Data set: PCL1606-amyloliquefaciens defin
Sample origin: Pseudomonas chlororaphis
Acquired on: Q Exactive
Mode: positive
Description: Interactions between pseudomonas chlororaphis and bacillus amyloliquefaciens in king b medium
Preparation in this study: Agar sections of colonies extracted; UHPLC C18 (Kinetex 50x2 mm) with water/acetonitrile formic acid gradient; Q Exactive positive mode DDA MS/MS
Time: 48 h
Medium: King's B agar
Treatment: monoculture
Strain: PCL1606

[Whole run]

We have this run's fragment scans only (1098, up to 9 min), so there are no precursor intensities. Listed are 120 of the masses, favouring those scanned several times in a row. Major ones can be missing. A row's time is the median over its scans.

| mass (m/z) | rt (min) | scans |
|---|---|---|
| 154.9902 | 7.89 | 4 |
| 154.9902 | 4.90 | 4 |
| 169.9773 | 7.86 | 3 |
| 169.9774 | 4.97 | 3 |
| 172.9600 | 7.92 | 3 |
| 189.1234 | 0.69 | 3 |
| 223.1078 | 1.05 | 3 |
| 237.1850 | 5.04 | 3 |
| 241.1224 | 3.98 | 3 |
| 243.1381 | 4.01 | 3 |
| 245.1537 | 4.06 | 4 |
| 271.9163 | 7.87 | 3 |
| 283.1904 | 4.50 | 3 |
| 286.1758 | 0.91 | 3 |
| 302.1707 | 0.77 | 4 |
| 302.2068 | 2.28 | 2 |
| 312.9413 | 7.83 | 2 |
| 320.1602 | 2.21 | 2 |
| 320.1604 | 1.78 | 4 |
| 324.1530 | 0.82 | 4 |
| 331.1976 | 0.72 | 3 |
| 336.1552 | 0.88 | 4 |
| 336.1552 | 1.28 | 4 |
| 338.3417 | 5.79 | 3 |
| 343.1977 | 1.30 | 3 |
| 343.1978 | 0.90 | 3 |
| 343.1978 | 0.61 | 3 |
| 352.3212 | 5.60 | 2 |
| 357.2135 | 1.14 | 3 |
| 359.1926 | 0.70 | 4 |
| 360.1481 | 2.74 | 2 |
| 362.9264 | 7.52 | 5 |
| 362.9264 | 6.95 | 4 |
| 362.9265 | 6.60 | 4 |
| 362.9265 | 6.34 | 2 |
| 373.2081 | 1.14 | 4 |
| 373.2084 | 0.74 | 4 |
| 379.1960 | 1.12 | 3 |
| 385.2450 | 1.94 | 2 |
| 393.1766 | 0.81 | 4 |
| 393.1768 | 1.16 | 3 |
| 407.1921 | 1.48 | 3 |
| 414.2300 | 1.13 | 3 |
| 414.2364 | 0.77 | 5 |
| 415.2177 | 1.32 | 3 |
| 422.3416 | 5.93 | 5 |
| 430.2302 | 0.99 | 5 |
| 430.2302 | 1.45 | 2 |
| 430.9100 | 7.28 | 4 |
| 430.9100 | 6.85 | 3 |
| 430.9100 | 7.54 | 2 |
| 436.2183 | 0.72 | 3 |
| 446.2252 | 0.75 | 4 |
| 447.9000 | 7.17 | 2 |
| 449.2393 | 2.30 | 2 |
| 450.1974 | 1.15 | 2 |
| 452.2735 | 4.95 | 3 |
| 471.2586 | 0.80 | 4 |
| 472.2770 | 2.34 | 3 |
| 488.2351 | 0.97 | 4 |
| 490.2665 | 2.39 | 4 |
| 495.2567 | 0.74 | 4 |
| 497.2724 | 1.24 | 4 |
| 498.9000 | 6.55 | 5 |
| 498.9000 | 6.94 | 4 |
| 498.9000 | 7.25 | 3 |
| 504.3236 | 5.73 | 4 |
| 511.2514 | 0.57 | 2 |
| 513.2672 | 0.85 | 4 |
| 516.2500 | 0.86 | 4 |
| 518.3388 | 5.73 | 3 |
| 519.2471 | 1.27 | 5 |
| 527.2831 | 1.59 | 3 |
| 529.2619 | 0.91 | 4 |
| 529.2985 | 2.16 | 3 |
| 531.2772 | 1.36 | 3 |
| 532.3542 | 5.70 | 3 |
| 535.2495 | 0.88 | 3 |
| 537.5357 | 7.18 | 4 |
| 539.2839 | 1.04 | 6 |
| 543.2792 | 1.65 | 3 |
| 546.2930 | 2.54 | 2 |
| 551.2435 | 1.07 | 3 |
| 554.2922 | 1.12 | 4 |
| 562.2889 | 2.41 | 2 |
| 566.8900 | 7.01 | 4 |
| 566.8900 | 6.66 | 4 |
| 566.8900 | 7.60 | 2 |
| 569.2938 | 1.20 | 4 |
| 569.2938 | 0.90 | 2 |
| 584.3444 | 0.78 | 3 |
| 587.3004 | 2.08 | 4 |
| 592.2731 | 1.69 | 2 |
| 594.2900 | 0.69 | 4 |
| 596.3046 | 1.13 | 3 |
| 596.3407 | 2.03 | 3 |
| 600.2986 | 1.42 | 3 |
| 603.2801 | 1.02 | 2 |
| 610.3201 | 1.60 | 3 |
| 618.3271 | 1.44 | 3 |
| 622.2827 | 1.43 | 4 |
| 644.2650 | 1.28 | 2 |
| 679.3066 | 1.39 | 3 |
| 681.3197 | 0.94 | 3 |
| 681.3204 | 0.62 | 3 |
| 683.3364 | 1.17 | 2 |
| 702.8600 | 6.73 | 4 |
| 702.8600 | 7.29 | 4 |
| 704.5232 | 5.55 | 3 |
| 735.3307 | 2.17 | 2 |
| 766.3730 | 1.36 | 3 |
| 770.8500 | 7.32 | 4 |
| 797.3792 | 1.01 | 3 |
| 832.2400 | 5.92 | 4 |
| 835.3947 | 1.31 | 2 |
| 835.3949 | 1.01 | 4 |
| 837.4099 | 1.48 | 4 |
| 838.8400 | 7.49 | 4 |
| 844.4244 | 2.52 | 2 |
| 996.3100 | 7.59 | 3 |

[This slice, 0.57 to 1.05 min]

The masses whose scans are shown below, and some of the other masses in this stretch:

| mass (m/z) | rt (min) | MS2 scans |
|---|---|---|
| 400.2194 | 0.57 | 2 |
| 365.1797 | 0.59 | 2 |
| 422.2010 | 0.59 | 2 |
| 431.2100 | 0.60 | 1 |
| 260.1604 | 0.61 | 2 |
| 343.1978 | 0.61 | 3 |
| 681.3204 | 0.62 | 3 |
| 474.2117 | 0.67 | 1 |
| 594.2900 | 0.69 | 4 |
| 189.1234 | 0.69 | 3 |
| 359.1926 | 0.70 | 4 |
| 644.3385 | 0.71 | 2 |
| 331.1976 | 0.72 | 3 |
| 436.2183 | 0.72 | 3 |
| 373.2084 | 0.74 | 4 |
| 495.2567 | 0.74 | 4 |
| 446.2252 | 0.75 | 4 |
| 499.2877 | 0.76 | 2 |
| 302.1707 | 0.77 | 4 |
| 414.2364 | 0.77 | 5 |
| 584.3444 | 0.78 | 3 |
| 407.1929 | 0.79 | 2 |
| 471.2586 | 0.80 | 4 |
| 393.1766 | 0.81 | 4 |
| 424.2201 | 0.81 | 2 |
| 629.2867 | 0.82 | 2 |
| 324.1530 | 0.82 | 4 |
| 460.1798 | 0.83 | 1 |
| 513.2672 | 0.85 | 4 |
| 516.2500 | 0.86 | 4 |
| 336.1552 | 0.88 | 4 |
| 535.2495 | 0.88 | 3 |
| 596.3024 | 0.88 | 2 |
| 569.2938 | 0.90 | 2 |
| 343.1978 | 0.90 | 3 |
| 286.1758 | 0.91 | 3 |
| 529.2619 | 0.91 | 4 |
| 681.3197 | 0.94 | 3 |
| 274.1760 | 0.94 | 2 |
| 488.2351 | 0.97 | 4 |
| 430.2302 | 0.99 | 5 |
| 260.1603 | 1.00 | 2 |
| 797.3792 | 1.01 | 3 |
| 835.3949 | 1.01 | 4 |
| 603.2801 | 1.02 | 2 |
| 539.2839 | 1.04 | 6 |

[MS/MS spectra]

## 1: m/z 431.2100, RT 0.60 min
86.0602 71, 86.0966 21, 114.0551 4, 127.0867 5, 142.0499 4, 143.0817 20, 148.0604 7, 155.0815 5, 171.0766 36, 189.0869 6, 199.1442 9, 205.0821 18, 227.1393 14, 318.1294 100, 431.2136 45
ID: Fragments with one fitting formula: 171.0766 C7H11N2O3+, 155.0815 C7H11N2O2+, 143.0817 C6H11N2O2+, 127.0867 C6H11N2O+, 86.0966 C5H12N+, 86.0602 C4H8NO+. Possible markers: 86.0966 (leucine or isoleucine immonium). No confident formula. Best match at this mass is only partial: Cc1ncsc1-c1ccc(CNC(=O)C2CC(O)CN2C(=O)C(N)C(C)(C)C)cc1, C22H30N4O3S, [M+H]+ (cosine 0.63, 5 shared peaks).

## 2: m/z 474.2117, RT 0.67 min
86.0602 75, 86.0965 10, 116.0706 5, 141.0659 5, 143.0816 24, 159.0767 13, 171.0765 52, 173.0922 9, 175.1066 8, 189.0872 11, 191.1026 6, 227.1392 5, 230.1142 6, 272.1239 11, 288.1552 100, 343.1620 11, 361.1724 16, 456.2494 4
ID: Fragments with one fitting formula: 173.0922 C7H13N2O3+, 171.0765 C7H11N2O3+, 159.0767 C6H11N2O3+, 143.0816 C6H11N2O2+, 141.0659 C6H9N2O2+, 116.0706 C5H10NO2+, 86.0965 C5H12N+, 86.0602 C4H8NO+. No confident formula. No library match.

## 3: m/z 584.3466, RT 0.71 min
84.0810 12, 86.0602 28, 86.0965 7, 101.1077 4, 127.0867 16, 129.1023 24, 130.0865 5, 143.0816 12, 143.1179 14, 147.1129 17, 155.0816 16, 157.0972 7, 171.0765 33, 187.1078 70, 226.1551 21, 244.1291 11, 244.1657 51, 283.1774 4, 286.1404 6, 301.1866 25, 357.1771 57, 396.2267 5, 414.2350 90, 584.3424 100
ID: Fragments with one fitting formula: 171.0765 C7H11N2O3+, 157.0972 C7H13N2O2+, 155.0816 C7H11N2O2+, 147.1129 C6H15N2O2+, 143.1179 C7H15N2O+, 143.0816 C6H11N2O2+, 130.0865 C6H12NO2+, 129.1023 C6H13N2O+, 127.0867 C6H11N2O+, 86.0965 C5H12N+, 86.0602 C4H8NO+, 84.0810 C5H10N+. No confident formula. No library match.

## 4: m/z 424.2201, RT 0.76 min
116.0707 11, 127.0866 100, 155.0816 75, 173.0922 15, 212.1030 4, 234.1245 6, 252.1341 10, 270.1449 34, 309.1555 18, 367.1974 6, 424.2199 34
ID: [M+H]+ of C19H29N5O6; probably NCC(=O)N1CCCC1C(=O)N1CCCC1C(=O)NCC(=O)N1CCCC1C(=O)O or a near isomer. Class: Polypeptides.
Fragment ions: 116.0707: C5H10NO2+; 127.0866: C6H11N2O+; 155.0816: C7H11N2O2+; 173.0922: C7H13N2O3+; 212.1030: C9H14N3O3+; 234.1245: C12H16N3O2+; 252.1341: C12H18N3O3+; 270.1449: C12H20N3O4+; 309.1555: C14H21N4O4+; 367.1974: C17H27N4O5+ (loss of C2H3NO); 424.2199: C19H30N5O6+ precursor

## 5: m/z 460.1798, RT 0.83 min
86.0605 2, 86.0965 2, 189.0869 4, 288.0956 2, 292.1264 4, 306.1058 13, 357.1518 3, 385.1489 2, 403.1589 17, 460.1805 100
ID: Losses from the precursor: C2H5NO2 to 385.1489. Fragments with one fitting formula: 86.0965 C5H12N+, 86.0605 C4H8NO+. No confident formula. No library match.

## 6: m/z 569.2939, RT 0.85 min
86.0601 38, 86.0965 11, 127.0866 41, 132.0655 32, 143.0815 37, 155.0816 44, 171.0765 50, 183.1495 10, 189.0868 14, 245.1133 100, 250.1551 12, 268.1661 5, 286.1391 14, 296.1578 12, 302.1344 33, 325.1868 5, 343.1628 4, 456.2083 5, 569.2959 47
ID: Best ion formula, uncertain: C25H41N6O9+.
Fragment ions: 86.0601: C4H8NO+; 86.0965: C5H12N+; 127.0866: C6H11N2O+; 132.0655: C5H10NO3+; 143.0815: C6H11N2O2+; 155.0816: C7H11N2O2+; 171.0765: C7H11N2O3+; 183.1495: C10H19N2O+; 189.0868: C7H13N2O4+; 245.1133: C10H17N2O5+; 250.1551: C13H20N3O2+; 268.1661: C13H22N3O3+; 286.1391: C12H20N3O5+; 302.1344: C12H20N3O6+; 456.2083: C19H30N5O8+; 569.2959: C25H41N6O9+ precursor
Structure candidates for C25H40N6O9 [M+H]+, most likely first: CC(C)CC(NC(=O)C1CCCN1C(=O)CN)C(=O)NCC(=O)N1CC(O)CC1C(=O)N1CC(O)CC1C(=O)O (in silico) 14%; none of these 86%

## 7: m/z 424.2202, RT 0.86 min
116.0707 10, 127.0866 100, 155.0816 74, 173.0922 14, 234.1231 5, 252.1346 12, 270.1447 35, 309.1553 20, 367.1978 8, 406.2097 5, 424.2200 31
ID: [M+H]+ of C19H29N5O6; probably NCC(=O)N1CCCC1C(=O)N1CCCC1C(=O)NCC(=O)N1CCCC1C(=O)O or a near isomer. Class: Polypeptides.
Fragment ions: 116.0707: C5H10NO2+; 127.0866: C6H11N2O+; 155.0816: C7H11N2O2+; 173.0922: C7H13N2O3+; 234.1231: C12H16N3O2+; 252.1346: C12H18N3O3+; 270.1447: C12H20N3O4+; 309.1553: C14H21N4O4+; 367.1978: C17H27N4O5+ (loss of C2H3NO); 406.2097: C19H28N5O5+ (loss of H2O); 424.2200: C19H30N5O6+ precursor

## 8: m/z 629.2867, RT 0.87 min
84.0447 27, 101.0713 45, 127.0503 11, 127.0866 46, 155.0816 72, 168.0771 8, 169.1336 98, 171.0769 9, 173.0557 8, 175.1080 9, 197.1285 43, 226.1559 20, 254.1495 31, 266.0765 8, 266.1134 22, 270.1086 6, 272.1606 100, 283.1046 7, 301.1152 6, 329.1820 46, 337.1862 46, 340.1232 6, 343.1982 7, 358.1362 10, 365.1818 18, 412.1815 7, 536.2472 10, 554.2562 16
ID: C25H41N8O11+; most likely C25H40N8O11 as [M+H]+. No structure assigned.
Fragment ions: 84.0447: C4H6NO+; 101.0713: C4H9N2O+; 127.0503: C5H7N2O2+; 127.0866: C6H11N2O+; 155.0816: C7H11N2O2+; 168.0771: C7H10N3O2+; 169.1336: C9H17N2O+; 171.0769: C7H11N2O3+; 173.0557: C6H9N2O4+; 175.1080: C7H15N2O3+; 197.1285: C10H17N2O2+; 226.1559: C11H20N3O2+; 254.1495: C12H20N3O3+; 266.0765: C11H12N3O5+; 266.1134: C12H16N3O4+; 340.1232: C12H22NO10+; 536.2472: C23H34N7O8+ (loss of C2H7NO3); 554.2562: C23H36N7O9+ (loss of C2H5NO2)
Structure candidates for C25H40N8O11 [M+H]+, most likely first: CC(C)C(NC(=O)C1CCCN1C(=O)CNC(=O)C(CCC(N)=O)NC(=O)C(CC(=O)O)NC(=O)CN)C(=O)NCC(=O)O (in silico) 17%; none of these 83%

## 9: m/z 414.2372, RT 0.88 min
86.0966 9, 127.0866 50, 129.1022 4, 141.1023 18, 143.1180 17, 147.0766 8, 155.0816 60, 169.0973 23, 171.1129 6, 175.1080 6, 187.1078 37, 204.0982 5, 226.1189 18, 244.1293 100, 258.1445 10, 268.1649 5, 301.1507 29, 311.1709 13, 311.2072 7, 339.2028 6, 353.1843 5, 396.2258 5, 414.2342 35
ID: Tentatively CC(N)C(=O)NC(C(=O)NCC(=O)N1CCCC1C(=O)NC(C)C(=O)O)C(C)C or a related isomer (C18H31N5O6, [M+H]+). Class: Polypeptides.
Fragment ions: 86.0966: C5H12N+; 127.0866: C6H11N2O+; 129.1022: C6H13N2O+; 141.1023: C7H13N2O+; 143.1180: C7H15N2O+; 147.0766: C5H11N2O3+; 155.0816: C7H11N2O2+; 169.0973: C8H13N2O2+; 171.1129: C8H15N2O2+; 175.1080: C7H15N2O3+; 187.1078: C8H15N2O3+; 204.0982: C7H14N3O4+; 226.1189: C10H16N3O3+; 244.1293: C10H18N3O4+; 258.1445: C11H20N3O4+; 268.1649: C13H22N3O3+; 301.1507: C12H21N4O5+; 311.1709: C14H23N4O4+; 311.2072: C15H27N4O3+; 339.2028: C16H27N4O4+ (loss of C2H5NO2); 396.2258: C18H30N5O5+ (loss of H2O); 414.2342: C18H32N5O6+ precursor

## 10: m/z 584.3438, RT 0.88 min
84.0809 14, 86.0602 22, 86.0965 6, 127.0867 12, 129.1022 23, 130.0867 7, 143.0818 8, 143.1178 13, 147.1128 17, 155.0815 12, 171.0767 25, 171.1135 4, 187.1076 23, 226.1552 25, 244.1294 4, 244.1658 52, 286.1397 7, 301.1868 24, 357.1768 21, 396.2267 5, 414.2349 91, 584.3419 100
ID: Fragments with one fitting formula: 171.0767 C7H11N2O3+, 155.0815 C7H11N2O2+, 147.1128 C6H15N2O2+, 143.0818 C6H11N2O2+, 130.0867 C6H12NO2+, 129.1022 C6H13N2O+, 127.0867 C6H11N2O+, 86.0965 C5H12N+, 86.0602 C4H8NO+, 84.0809 C5H10N+. Possible markers: 84.0809 (lysine or pipecolate immonium). No confident formula. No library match.

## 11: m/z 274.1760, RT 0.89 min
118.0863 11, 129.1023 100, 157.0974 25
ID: Tentatively Gly-Val-Val, CC(C)C(NC(=O)C(NC(=O)CN)C(C)C)C(=O)O or a related isomer (C12H23N3O4, [M+H]+).
Fragment ions: 118.0863: C5H12NO2+; 129.1023: C6H13N2O+; 157.0974: C7H13N2O2+

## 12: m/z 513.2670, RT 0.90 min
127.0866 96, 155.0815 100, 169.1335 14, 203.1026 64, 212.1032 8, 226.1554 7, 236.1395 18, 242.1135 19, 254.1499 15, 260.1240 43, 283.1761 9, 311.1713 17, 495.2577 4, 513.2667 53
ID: [M+H]+ of C22H36N6O8; probably CC(C)C(NC(=O)C1CCCN1C(=O)CN)C(=O)NCC(=O)N1CCCC1C(=O)NC(CO)C(=O)O or a near isomer. Class: Polypeptides.
Fragment ions: 127.0866: C6H11N2O+; 155.0815: C7H11N2O2+; 169.1335: C9H17N2O+; 203.1026: C8H15N2O4+; 212.1032: C9H14N3O3+; 226.1554: C11H20N3O2+; 236.1395: C12H18N3O2+; 242.1135: C10H16N3O4+; 254.1499: C12H20N3O3+; 260.1240: C10H18N3O5+; 495.2577: C22H35N6O7+ (loss of H2O); 513.2667: C22H37N6O8+ precursor

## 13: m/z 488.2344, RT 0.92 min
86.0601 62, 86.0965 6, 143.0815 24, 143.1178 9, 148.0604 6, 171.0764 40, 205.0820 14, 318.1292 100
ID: Tentatively CC(C)CC(NC(=O)CN)C(=O)N1CC(O)CC1C(=O)NCC(=O)NC(CCC(=O)O)C(=O)O or a related isomer (C20H33N5O9, [M+H]+). Class: Carboxylic acids and derivatives.
Fragment ions: 86.0601: C4H8NO+; 86.0965: C5H12N+; 143.0815: C6H11N2O2+; 143.1178: C7H15N2O+; 148.0604: C5H10NO4+; 171.0764: C7H11N2O3+; 205.0820: C7H13N2O5+; 318.1292: C12H20N3O7+
Structure candidates for C20H33N5O9 [M+H]+, most likely first: CC(C)CC(NC(=O)CN)C(=O)N1CC(O)CC1C(=O)NCC(=O)NC(CCC(=O)O)C(=O)O 41%; CCC(C)C(NC(=O)CN)C(=O)N1CC(O)CC1C(=O)NCC(=O)NC(CCC(=O)O)C(=O)O (in silico) 4%; none of these 55%

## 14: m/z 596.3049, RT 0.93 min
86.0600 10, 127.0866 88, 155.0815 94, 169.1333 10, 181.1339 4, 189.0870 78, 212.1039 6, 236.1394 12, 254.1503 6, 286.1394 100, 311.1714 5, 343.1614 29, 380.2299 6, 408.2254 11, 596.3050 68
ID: C26H42N7O9+; most likely C26H41N7O9 as [M+H]+. No structure assigned. Class: Polypeptides.
Fragment ions: 86.0600: C4H8NO+; 127.0866: C6H11N2O+; 155.0815: C7H11N2O2+; 169.1333: C9H17N2O+; 181.1339: C10H17N2O+; 189.0870: C7H13N2O4+; 212.1039: C9H14N3O3+; 236.1394: C12H18N3O2+; 254.1503: C12H20N3O3+; 286.1394: C12H20N3O5+; 343.1614: C14H23N4O6+; 408.2254: C19H30N5O5+; 596.3050: C26H42N7O9+ precursor
Structure candidates for C26H41N7O9 [M+H]+, most likely first: CC(C)C(NC(=O)C1CCCN1C(=O)CN)C(=O)NCC(=O)N1CCCC1C(=O)N1CC(O)CC1C(=O)NCC(=O)O (in silico) 13%; none of these 87%

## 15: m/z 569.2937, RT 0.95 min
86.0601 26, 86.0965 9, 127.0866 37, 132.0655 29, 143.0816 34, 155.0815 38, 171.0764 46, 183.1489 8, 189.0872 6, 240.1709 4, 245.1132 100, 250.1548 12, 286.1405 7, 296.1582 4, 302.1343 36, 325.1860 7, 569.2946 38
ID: Best ion formula, uncertain: C25H41N6O9+.
Fragment ions: 86.0601: C4H8NO+; 86.0965: C5H12N+; 127.0866: C6H11N2O+; 132.0655: C5H10NO3+; 143.0816: C6H11N2O2+; 155.0815: C7H11N2O2+; 171.0764: C7H11N2O3+; 183.1489: C10H19N2O+; 189.0872: C7H13N2O4+; 240.1709: C12H22N3O2+; 245.1132: C10H17N2O5+; 250.1548: C13H20N3O2+; 286.1405: C12H20N3O5+; 302.1343: C12H20N3O6+; 569.2946: C25H41N6O9+ precursor
Structure candidates for C25H40N6O9 [M+H]+, most likely first: CC(C)CC(NC(=O)C1CCCN1C(=O)CN)C(=O)NCC(=O)N1CC(O)CC1C(=O)N1CC(O)CC1C(=O)O (in silico) 14%; none of these 86%

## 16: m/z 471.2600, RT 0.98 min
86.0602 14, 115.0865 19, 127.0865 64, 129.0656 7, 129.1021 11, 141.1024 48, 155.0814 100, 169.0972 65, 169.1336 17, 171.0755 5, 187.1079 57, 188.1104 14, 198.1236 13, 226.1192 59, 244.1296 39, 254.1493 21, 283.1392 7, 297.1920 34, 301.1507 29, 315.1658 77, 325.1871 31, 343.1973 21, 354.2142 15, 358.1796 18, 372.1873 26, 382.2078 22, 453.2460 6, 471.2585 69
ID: Fragments with one fitting formula: 169.1336 C9H17N2O+, 141.1024 C7H13N2O+, 129.0656 C5H9N2O2+, 127.0865 C6H11N2O+, 115.0865 C5H11N2O+, 86.0602 C4H8NO+. Formula candidates: C25H35N4O5+ 0.44. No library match.

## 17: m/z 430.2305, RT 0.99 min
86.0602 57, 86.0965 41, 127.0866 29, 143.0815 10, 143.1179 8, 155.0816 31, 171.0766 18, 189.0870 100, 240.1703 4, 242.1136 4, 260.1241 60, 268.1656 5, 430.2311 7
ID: C18H32N5O7+; most likely C18H31N5O7 as [M+H]+. No structure assigned. Class: Polypeptides.
Fragment ions: 86.0602: C4H8NO+; 86.0965: C5H12N+; 127.0866: C6H11N2O+; 143.0815: C6H11N2O2+; 143.1179: C7H15N2O+; 155.0816: C7H11N2O2+; 171.0766: C7H11N2O3+; 189.0870: C7H13N2O4+; 240.1703: C12H22N3O2+; 242.1136: C10H16N3O4+; 260.1241: C10H18N3O5+; 268.1656: C13H22N3O3+; 430.2311: C18H32N5O7+ precursor
Structure candidates for C18H31N5O7 [M+H]+, most likely first: CC(C)CC(NC(=O)C1CCCN1C(=O)CN)C(=O)NCC(=O)NC(CO)C(=O)O 7%; CCC(C)C(NC(=O)C1CCCN1C(=O)CN)C(=O)NCC(=O)NC(CO)C(=O)O 4%; none of these 89%

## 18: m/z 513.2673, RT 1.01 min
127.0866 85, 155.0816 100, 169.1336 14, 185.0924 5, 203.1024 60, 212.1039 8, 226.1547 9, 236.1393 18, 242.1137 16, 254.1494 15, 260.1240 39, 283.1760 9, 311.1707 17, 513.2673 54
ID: [M+H]+ of C22H36N6O8; probably CC(C)C(NC(=O)C1CCCN1C(=O)CN)C(=O)NCC(=O)N1CCCC1C(=O)NC(CO)C(=O)O or a near isomer. Class: Polypeptides.
Fragment ions: 127.0866: C6H11N2O+; 155.0816: C7H11N2O2+; 169.1336: C9H17N2O+; 185.0924: C8H13N2O3+; 203.1024: C8H15N2O4+; 212.1039: C9H14N3O3+; 226.1547: C11H20N3O2+; 236.1393: C12H18N3O2+; 242.1137: C10H16N3O4+; 254.1494: C12H20N3O3+; 260.1240: C10H18N3O5+; 513.2673: C22H37N6O8+ precursor

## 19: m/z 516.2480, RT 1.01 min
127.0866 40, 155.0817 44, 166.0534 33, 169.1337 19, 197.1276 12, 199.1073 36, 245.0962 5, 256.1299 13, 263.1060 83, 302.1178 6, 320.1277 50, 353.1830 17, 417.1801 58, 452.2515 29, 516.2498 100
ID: C22H38N5O7S+; most likely C22H37N5O7S as [M+H]+. No structure assigned.
Fragment ions: 127.0866: C6H11N2O+; 155.0817: C7H11N2O2+; 166.0534: C5H12NO3S+; 169.1337: C9H17N2O+; 199.1073: C9H15N2O3+; 256.1299: C11H18N3O4+; 302.1178: C12H20N3O4S+; 353.1830: C16H25N4O5+; 417.1801: C17H29N4O6S+ (loss of C5H9NO); 452.2515: C21H34N5O6+ (loss of CH4OS); 516.2498: C22H38N5O7S+ precursor

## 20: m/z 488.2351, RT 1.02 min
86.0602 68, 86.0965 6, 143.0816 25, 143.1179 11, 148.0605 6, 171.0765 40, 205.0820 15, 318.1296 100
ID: Tentatively CC(C)CC(NC(=O)CN)C(=O)N1CC(O)CC1C(=O)NCC(=O)NC(CCC(=O)O)C(=O)O or a related isomer (C20H33N5O9, [M+H]+). Class: Carboxylic acids and derivatives.
Fragment ions: 86.0602: C4H8NO+; 86.0965: C5H12N+; 143.0816: C6H11N2O2+; 143.1179: C7H15N2O+; 148.0605: C5H10NO4+; 171.0765: C7H11N2O3+; 205.0820: C7H13N2O5+; 318.1296: C12H20N3O7+
Structure candidates for C20H33N5O9 [M+H]+, most likely first: CC(C)CC(NC(=O)CN)C(=O)N1CC(O)CC1C(=O)NCC(=O)NC(CCC(=O)O)C(=O)O 41%; CCC(C)C(NC(=O)CN)C(=O)N1CC(O)CC1C(=O)NCC(=O)NC(CCC(=O)O)C(=O)O (in silico) 4%; none of these 55%

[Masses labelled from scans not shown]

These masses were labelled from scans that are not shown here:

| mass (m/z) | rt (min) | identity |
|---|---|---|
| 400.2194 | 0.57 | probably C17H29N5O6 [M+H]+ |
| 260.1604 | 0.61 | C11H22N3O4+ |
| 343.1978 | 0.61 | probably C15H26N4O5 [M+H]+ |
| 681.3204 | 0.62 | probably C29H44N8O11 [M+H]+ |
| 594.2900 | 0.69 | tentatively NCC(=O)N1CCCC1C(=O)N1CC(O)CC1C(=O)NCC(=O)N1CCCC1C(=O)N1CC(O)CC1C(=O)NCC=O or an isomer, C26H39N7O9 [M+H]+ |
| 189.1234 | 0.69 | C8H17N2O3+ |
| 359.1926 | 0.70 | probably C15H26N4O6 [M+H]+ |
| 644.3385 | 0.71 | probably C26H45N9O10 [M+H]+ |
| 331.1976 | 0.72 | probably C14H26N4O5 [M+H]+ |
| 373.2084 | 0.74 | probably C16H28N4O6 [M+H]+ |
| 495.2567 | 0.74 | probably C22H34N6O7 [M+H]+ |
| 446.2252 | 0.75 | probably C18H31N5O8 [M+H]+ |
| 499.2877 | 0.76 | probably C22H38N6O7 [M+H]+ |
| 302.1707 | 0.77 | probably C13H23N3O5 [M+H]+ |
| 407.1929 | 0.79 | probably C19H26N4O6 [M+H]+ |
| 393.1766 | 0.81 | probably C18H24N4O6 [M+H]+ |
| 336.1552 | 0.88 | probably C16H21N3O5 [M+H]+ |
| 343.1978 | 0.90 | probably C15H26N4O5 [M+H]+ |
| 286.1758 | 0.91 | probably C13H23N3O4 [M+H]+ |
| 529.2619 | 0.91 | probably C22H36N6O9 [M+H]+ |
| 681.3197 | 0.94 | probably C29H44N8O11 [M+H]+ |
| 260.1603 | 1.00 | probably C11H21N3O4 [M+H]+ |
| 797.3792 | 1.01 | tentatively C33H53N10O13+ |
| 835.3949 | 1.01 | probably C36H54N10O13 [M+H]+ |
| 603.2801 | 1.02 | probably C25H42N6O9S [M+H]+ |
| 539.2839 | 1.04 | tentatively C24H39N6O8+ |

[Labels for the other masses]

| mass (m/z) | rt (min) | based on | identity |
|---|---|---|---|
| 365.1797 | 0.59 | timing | probably [M+Na]+ of the molecule that gives 343.1978 (C15H26N4O5) |
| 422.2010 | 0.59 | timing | probably [M+Na]+ of the molecule that gives 400.2194 (C17H29N5O6) |
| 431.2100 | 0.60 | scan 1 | unassigned |
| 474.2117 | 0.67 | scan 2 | unassigned |
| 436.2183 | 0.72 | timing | probably [M+Na]+ of the molecule that gives 414.2364 (C18H31N5O6) |
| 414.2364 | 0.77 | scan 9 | tentatively CC(N)C(=O)NC(C(=O)NCC(=O)N1CCCC1C(=O)NC(C)C(=O)O)C(C)C or an isomer, C18H31N5O6 [M+H]+ |
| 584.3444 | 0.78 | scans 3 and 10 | unassigned |
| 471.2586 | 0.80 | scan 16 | unassigned |
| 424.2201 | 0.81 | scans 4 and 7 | likely NCC(=O)N1CCCC1C(=O)N1CCCC1C(=O)NCC(=O)N1CCCC1C(=O)O or an isomer, C19H29N5O6 [M+H]+ |
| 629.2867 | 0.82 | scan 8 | probably C25H40N8O11 [M+H]+ |
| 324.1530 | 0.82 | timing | probably [M+Na]+ of the molecule that gives 302.1707 (C13H23N3O5) |
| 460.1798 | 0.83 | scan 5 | unassigned |
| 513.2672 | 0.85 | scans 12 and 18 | likely CC(C)C(NC(=O)C1CCCN1C(=O)CN)C(=O)NCC(=O)N1CCCC1C(=O)NC(CO)C(=O)O or an isomer, C22H36N6O8 [M+H]+ |
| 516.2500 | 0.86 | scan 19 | probably C22H37N5O7S [M+H]+ |
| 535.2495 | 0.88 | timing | probably [M+Na]+ of the molecule that gives 513.2672 (C22H36N6O8) |
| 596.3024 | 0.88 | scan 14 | probably C26H41N7O9 [M+H]+ |
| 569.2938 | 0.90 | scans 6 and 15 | tentatively C25H41N6O9+ |
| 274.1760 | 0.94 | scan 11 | tentatively Gly-Val-Val or an isomer, C12H23N3O4 [M+H]+ |
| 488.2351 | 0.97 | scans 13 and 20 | tentatively CC(C)CC(NC(=O)CN)C(=O)N1CC(O)CC1C(=O)NCC(=O)NC(CCC(=O)O)C(=O)O or an isomer, C20H33N5O9 [M+H]+ |
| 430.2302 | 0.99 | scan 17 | probably C18H31N5O7 [M+H]+ |

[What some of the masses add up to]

- At 0.57 min, 2 masses probably come from one molecule, C17H29N5O6: 400.2194 [M+H]+ and 422.2010 [M+Na]+.
- At 0.61 min, 2 masses probably come from one molecule, C15H26N4O5: 343.1978 [M+H]+ and 365.1797 [M+Na]+.
- At 0.77 min, 2 masses probably come from one molecule, C13H23N3O5: 302.1707 [M+H]+ and 324.1530 [M+Na]+.
- At 0.77 min, 2 masses probably come from one molecule, tentatively CC(N)C(=O)NC(C(=O)NCC(=O)N1CCCC1C(=O)NC(C)C(=O)O)C(C)C or an isomer (C18H31N5O6): 414.2364 [M+H]+ and 436.2183 [M+Na]+.
- At 0.85 min, 2 masses probably come from one molecule, likely CC(C)C(NC(=O)C1CCCN1C(=O)CN)C(=O)NCC(=O)N1CCCC1C(=O)NC(CO)C(=O)O or an isomer (C22H36N6O8): 513.2672 [M+H]+ and 535.2495 [M+Na]+.